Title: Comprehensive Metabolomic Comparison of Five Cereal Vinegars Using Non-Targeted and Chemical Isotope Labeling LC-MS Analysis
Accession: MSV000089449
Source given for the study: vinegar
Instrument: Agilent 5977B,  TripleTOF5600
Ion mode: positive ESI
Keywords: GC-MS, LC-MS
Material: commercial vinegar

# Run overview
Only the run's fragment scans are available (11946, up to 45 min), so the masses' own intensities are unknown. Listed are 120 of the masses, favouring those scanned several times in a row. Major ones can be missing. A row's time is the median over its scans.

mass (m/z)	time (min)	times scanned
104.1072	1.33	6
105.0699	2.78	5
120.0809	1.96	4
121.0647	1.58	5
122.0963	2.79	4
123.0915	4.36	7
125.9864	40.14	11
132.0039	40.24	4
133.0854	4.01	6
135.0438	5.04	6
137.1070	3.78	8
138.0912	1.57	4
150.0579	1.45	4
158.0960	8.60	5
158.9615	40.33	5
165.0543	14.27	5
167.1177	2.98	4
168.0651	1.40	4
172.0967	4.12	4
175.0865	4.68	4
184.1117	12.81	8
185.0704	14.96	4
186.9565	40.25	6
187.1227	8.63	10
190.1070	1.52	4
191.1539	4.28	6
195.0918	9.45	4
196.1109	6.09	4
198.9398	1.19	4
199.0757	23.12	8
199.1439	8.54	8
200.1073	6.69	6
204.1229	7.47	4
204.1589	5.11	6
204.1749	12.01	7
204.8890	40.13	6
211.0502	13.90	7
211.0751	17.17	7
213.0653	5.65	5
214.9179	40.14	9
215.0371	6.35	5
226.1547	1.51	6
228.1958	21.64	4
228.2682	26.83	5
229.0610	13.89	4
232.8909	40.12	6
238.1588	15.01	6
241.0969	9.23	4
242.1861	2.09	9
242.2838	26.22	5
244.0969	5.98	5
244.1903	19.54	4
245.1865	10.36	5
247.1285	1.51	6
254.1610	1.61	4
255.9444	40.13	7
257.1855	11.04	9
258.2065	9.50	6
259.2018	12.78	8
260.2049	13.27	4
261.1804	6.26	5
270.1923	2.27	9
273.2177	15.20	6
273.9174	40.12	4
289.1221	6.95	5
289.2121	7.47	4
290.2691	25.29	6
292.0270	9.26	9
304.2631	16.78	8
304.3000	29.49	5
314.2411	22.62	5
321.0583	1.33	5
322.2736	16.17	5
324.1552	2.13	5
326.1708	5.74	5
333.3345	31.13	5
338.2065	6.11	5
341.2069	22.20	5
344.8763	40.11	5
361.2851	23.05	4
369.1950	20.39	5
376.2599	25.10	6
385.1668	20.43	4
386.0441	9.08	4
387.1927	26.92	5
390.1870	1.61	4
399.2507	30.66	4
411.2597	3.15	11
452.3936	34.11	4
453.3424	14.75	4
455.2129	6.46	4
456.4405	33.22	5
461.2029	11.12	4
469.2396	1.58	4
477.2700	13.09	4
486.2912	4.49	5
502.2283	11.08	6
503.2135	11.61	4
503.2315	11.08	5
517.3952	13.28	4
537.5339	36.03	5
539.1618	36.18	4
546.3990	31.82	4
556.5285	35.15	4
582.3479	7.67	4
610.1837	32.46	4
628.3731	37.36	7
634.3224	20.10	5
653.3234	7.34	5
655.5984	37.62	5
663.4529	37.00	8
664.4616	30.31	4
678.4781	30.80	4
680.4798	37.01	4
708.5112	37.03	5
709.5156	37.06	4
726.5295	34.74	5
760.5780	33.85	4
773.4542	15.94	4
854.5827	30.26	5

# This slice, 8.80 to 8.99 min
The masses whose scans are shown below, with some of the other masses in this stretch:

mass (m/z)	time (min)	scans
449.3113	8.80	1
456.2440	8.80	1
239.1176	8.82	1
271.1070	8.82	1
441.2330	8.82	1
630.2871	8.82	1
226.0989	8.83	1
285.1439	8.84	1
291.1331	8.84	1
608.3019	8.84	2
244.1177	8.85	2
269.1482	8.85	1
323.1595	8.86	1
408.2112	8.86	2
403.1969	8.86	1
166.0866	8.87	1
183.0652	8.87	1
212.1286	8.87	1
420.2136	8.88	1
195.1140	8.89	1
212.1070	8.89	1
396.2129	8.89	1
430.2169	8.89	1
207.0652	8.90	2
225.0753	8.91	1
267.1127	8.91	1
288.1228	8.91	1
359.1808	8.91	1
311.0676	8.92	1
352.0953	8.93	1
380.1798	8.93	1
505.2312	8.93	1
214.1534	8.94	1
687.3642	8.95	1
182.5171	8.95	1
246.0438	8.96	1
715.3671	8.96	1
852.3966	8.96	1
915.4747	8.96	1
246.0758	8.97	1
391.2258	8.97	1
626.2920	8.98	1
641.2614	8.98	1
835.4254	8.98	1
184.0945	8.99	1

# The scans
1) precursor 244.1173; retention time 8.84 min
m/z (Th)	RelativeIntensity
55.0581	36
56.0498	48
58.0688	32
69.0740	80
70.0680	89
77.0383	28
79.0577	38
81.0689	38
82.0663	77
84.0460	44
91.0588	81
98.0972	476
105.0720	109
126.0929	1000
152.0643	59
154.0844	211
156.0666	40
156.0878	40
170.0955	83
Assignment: By mass alone: 98.0972 C6H12N+, 82.0663 C5H8N+. No formula scored well. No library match.

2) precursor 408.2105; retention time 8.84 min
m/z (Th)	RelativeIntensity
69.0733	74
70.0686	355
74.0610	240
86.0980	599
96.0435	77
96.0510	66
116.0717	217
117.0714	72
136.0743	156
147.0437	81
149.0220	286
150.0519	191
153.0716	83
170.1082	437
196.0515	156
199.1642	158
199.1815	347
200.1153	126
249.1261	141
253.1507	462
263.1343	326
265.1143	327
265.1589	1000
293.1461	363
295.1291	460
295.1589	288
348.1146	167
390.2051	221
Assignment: Ion C18H31N3NaO6+, likely [M+Na]+ of C18H31N3O6; structure open. Confidence 0.77. Class: Carboxylic acids and derivatives. This ion alone may not settle the call.
Peaks:
- 74.0610 = C3H8NO+
- 96.0435 = C5H6NO+
- 116.0717 = C5H10NO2+
- 136.0743 = C6H11NNaO+
- 147.0437 = C9H7O2+
- 149.0220 = C6H6NaO3+
- 196.0515 = C11H6N3O+
- 199.1815 = C11H23N2O+
- 200.1153 = C10H15N3Na+
- 265.1589 = C17H19N3+•
- 293.1461 = C13H22N2NaO4+ (C5H9NO2 lost)

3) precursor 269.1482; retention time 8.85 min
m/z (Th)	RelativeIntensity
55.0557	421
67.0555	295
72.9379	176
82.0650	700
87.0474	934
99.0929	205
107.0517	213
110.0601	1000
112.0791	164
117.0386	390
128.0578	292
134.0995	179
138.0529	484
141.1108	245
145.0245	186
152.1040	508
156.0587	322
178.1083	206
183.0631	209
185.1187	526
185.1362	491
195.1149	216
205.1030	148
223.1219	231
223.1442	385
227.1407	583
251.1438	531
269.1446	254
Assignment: Tentative composition C13H21N2O4+.

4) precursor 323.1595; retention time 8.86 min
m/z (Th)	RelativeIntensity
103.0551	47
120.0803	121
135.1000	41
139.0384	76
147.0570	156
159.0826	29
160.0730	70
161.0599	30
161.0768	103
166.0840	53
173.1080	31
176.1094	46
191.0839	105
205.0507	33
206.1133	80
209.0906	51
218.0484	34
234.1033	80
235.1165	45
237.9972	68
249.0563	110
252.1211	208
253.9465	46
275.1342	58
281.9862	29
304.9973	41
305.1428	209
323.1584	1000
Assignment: Precursor loses C8H13NO5 to 120.0803. By mass alone: 103.0551 C8H7+. No formula scored well. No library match.

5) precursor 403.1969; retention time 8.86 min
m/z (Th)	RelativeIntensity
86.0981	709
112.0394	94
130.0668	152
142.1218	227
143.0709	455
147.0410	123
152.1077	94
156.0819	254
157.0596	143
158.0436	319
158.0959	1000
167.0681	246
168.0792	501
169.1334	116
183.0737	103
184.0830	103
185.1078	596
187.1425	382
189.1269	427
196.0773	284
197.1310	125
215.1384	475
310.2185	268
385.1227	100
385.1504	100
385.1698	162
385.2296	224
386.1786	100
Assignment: By mass alone: 156.0819 C11H10N+, 112.0394 C5H6NO2+. No formula scored well. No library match.

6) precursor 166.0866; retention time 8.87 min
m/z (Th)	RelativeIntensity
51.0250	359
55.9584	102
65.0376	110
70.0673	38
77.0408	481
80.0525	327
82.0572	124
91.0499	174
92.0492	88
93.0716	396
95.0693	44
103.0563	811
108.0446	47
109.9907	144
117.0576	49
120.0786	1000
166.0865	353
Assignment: Tentative composition C9H12NO2+. Possibly formed in the source. Some main peaks are unassigned, so the spectrum may be mixed.

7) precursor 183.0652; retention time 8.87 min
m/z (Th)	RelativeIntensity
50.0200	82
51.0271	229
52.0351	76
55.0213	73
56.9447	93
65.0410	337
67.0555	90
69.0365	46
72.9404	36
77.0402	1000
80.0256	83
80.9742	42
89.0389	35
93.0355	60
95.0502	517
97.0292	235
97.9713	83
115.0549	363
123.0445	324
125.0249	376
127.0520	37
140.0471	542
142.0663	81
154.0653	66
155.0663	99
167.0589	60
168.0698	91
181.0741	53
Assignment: Composition C9H11O4+; not identified further.

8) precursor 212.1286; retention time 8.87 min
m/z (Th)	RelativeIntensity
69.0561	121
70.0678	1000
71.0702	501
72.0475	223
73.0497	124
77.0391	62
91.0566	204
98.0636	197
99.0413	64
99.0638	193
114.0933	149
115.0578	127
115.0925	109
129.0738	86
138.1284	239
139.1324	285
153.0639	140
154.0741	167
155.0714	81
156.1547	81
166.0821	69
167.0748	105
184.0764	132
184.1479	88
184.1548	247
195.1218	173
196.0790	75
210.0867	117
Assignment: Precursor loses C2H2O3 to 138.1284. By mass alone: 155.0714 C8H11O3+, 138.1284 C9H16N+, 77.0391 C6H5+. No formula scored well. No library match.

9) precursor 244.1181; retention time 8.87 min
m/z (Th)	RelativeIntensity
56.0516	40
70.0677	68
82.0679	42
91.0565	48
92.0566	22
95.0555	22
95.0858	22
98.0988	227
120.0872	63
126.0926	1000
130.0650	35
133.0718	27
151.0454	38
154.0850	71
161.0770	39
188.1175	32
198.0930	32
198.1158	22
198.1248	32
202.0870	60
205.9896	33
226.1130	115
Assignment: By mass alone: 126.0926 C7H12NO+. Ranked ion formulas (unconfirmed): C11H18NO5+ 0.33. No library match.

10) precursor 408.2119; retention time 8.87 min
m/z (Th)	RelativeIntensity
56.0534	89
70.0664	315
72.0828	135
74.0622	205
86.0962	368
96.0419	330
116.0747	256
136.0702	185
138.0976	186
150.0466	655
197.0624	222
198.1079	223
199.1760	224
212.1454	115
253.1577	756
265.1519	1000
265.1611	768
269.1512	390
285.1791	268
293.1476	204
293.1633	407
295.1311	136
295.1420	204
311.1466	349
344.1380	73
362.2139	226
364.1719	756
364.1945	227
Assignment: By mass alone: 86.0962 C5H12N+, 70.0664 C4H8N+. No formula scored well. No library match.

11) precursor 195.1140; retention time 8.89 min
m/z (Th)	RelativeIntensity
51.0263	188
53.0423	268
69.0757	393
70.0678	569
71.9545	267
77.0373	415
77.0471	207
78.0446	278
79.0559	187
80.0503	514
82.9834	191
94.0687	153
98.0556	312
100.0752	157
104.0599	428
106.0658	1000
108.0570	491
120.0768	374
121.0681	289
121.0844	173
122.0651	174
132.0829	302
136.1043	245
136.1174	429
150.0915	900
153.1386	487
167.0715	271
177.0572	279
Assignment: By mass alone: 106.0658 C7H8N+, 80.0503 C5H6N+. No formula scored well. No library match.

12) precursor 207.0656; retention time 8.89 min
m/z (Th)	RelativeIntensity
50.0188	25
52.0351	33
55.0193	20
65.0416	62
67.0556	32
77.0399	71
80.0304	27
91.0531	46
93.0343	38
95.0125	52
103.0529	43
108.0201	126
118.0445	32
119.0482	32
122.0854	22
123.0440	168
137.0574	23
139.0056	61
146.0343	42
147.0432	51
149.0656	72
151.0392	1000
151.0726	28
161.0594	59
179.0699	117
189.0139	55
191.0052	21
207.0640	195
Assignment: [M+H-H2O]+ of C11H12O5; a weak lead is 4-(4-hydroxy-3-methoxyphenyl)-4-oxobutanoic acid, COc1cc(C(=O)CCC(=O)O)ccc1O or something close to it. Confidence 0.51.
Peaks:
- 77.0399 = C6H5+ (C5H6O4 lost)
- 95.0125 = C5H3O2+ (C6H8O2 lost)
- 108.0201 = C6H4O2+•
- 123.0440 = C7H7O2+ (C4H4O2 lost)
- 151.0392 = C8H7O3+ (C3H4O lost)
- 161.0594 = C10H9O2+ (CH2O2 lost)
- 179.0699 = C10H11O3+ (CO lost)
- 207.0640 = C11H11O4+ precursor
Structure candidates for C11H12O5 [M+H-H2O]+, most likely first:
- 4-(4-hydroxy-3-methoxyphenyl)-4-oxobutanoic acid, COc1cc(C(=O)CCC(=O)O)ccc1O 0.34
- none of these 0.66

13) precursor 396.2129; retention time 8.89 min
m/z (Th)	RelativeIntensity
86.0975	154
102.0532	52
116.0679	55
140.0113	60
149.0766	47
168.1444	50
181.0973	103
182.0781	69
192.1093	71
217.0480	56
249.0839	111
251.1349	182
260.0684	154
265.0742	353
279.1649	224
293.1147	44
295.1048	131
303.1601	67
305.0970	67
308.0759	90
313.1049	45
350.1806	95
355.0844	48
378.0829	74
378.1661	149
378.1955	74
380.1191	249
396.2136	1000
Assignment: Tentative composition C19H30N3O6+. This scan alone may not settle the call.

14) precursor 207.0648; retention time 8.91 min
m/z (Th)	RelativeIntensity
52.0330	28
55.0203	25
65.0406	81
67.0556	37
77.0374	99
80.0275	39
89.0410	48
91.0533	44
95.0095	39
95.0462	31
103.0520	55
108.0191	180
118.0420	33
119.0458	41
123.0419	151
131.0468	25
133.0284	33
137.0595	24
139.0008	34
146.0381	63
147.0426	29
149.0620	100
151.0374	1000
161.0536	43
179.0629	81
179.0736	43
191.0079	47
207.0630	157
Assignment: Tentative composition C11H11O4+. The call may need more than this one scan. Some main peaks are unassigned, so the spectrum may be mixed.

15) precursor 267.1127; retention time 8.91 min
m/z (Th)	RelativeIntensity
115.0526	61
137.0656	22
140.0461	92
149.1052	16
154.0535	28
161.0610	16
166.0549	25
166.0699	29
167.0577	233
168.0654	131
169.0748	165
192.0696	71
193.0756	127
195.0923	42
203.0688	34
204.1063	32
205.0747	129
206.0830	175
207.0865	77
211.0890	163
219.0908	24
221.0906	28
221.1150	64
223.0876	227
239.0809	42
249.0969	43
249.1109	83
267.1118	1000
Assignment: Tentative composition C16H15N2O2+. This scan alone may not settle the call.

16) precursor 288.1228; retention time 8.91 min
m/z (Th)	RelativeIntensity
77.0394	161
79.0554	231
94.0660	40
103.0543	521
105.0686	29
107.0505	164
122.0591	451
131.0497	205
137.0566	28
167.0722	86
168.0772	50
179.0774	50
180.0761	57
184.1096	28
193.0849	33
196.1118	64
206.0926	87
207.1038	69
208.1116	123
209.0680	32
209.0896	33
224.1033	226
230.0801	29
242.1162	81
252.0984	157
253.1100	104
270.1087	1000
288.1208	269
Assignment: Ion C16H18NO4+, likely [M+H]+ of C16H17NO4; structure open. Confidence 0.95.
Peaks:
- 77.0394 = C6H5+
- 79.0554 = C6H7+
- 103.0543 = C8H7+ (C8H11NO4 lost)
- 107.0505 = C7H7O+ (C9H11NO3 lost)
- 131.0497 = C9H7O+ (C7H11NO3 lost)
- 196.1118 = C14H14N+ (C2H4O4 lost)
- 208.1116 = C15H14N+ (CH4O4 lost)
- 224.1033 = C12H16O4+•
- 253.1100 = C16H15NO2+•
- 288.1208 = C16H18NO4+ precursor

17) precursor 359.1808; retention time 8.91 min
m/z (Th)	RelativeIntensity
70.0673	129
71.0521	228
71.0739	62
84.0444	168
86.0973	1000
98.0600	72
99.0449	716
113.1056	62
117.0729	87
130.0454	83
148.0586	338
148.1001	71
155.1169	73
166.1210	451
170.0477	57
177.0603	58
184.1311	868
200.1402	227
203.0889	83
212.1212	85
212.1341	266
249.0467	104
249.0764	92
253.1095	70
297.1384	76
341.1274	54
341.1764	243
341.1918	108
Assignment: By mass alone: 99.0449 C5H7O2+, 86.0973 C5H12N+, 84.0444 C4H6NO+. No formula scored well. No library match.

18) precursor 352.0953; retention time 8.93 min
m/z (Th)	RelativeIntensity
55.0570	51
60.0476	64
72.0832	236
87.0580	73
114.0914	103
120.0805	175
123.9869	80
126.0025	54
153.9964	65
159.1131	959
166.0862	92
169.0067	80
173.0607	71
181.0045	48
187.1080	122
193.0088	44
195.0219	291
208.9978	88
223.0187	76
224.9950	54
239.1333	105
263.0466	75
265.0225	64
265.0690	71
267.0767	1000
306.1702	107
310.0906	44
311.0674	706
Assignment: Reads as iron adduct ion (FeC16H24O5+). Confidence 0.53.

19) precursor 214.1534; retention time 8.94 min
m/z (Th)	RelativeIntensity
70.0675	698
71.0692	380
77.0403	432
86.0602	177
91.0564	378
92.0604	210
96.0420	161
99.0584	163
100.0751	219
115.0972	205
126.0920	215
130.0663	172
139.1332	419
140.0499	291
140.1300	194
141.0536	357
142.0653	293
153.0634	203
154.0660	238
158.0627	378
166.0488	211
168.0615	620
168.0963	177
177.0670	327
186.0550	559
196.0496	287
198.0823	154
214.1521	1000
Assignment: By mass alone: 86.0602 C4H8NO+. No formula scored well. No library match.

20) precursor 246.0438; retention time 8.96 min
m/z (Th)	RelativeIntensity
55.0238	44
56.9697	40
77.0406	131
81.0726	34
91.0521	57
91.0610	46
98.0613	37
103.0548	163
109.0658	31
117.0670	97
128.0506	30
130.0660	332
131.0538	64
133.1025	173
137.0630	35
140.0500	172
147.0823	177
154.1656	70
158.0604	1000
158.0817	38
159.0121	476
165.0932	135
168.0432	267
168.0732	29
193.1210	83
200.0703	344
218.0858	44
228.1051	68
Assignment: By mass alone: 130.0660 C9H8N+, 103.0548 C8H7+. No formula scored well. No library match.

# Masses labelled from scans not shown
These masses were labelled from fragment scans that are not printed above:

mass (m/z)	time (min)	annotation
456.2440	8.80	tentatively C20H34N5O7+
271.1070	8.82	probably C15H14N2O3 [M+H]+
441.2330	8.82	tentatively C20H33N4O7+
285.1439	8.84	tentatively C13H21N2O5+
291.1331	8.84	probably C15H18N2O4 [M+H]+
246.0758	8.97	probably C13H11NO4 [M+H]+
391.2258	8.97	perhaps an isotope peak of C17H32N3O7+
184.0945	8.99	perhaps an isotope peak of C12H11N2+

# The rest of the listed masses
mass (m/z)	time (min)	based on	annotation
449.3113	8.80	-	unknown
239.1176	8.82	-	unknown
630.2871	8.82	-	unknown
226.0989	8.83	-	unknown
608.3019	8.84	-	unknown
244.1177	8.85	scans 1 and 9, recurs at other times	unknown (perhaps background, or a peak's tail)
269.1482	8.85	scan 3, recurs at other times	tentatively C13H21N2O4+ (perhaps background, or a peak's tail)
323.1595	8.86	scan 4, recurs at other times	unknown (perhaps background, or a peak's tail)
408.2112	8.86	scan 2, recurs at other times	probably C18H31N3O6 [M+Na]+ (perhaps background, or a peak's tail)
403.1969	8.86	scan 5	unknown
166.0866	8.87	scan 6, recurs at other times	tentatively C9H12NO2+ (the spectrum may be mixed) (perhaps background, or a peak's tail)
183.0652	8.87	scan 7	probably C9H11O4+
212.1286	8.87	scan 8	unknown
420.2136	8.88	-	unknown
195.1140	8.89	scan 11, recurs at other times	unknown (perhaps background, or a peak's tail)
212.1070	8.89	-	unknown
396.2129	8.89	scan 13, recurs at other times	tentatively C19H30N3O6+ (perhaps background, or a peak's tail)
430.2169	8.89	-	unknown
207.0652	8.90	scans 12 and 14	tentatively 4-(4-hydroxy-3-methoxyphenyl)-4-oxobutanoic acid or an isomer, C11H12O5 [M+H-H2O]+
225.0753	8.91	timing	probably [M+H]+ of the molecule that gives 207.0652 (C11H12O5)
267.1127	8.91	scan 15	tentatively C16H15N2O2+
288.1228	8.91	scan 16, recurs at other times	probably C16H17NO4 [M+H]+ (perhaps background, or a peak's tail)
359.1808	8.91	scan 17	unknown
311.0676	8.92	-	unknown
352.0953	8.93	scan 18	probably an iron adduct ion
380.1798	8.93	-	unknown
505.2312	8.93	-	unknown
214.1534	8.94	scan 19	unknown
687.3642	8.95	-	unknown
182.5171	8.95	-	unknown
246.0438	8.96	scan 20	unknown
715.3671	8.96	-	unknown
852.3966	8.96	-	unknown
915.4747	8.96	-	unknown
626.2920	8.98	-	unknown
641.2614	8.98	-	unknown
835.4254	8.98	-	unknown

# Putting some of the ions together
- At 8.90 min, 2 masses probably come from one molecule, tentatively 4-(4-hydroxy-3-methoxyphenyl)-4-oxobutanoic acid or an isomer (C11H12O5): 207.0652 [M+H-H2O]+ and 225.0753 [M+H]+.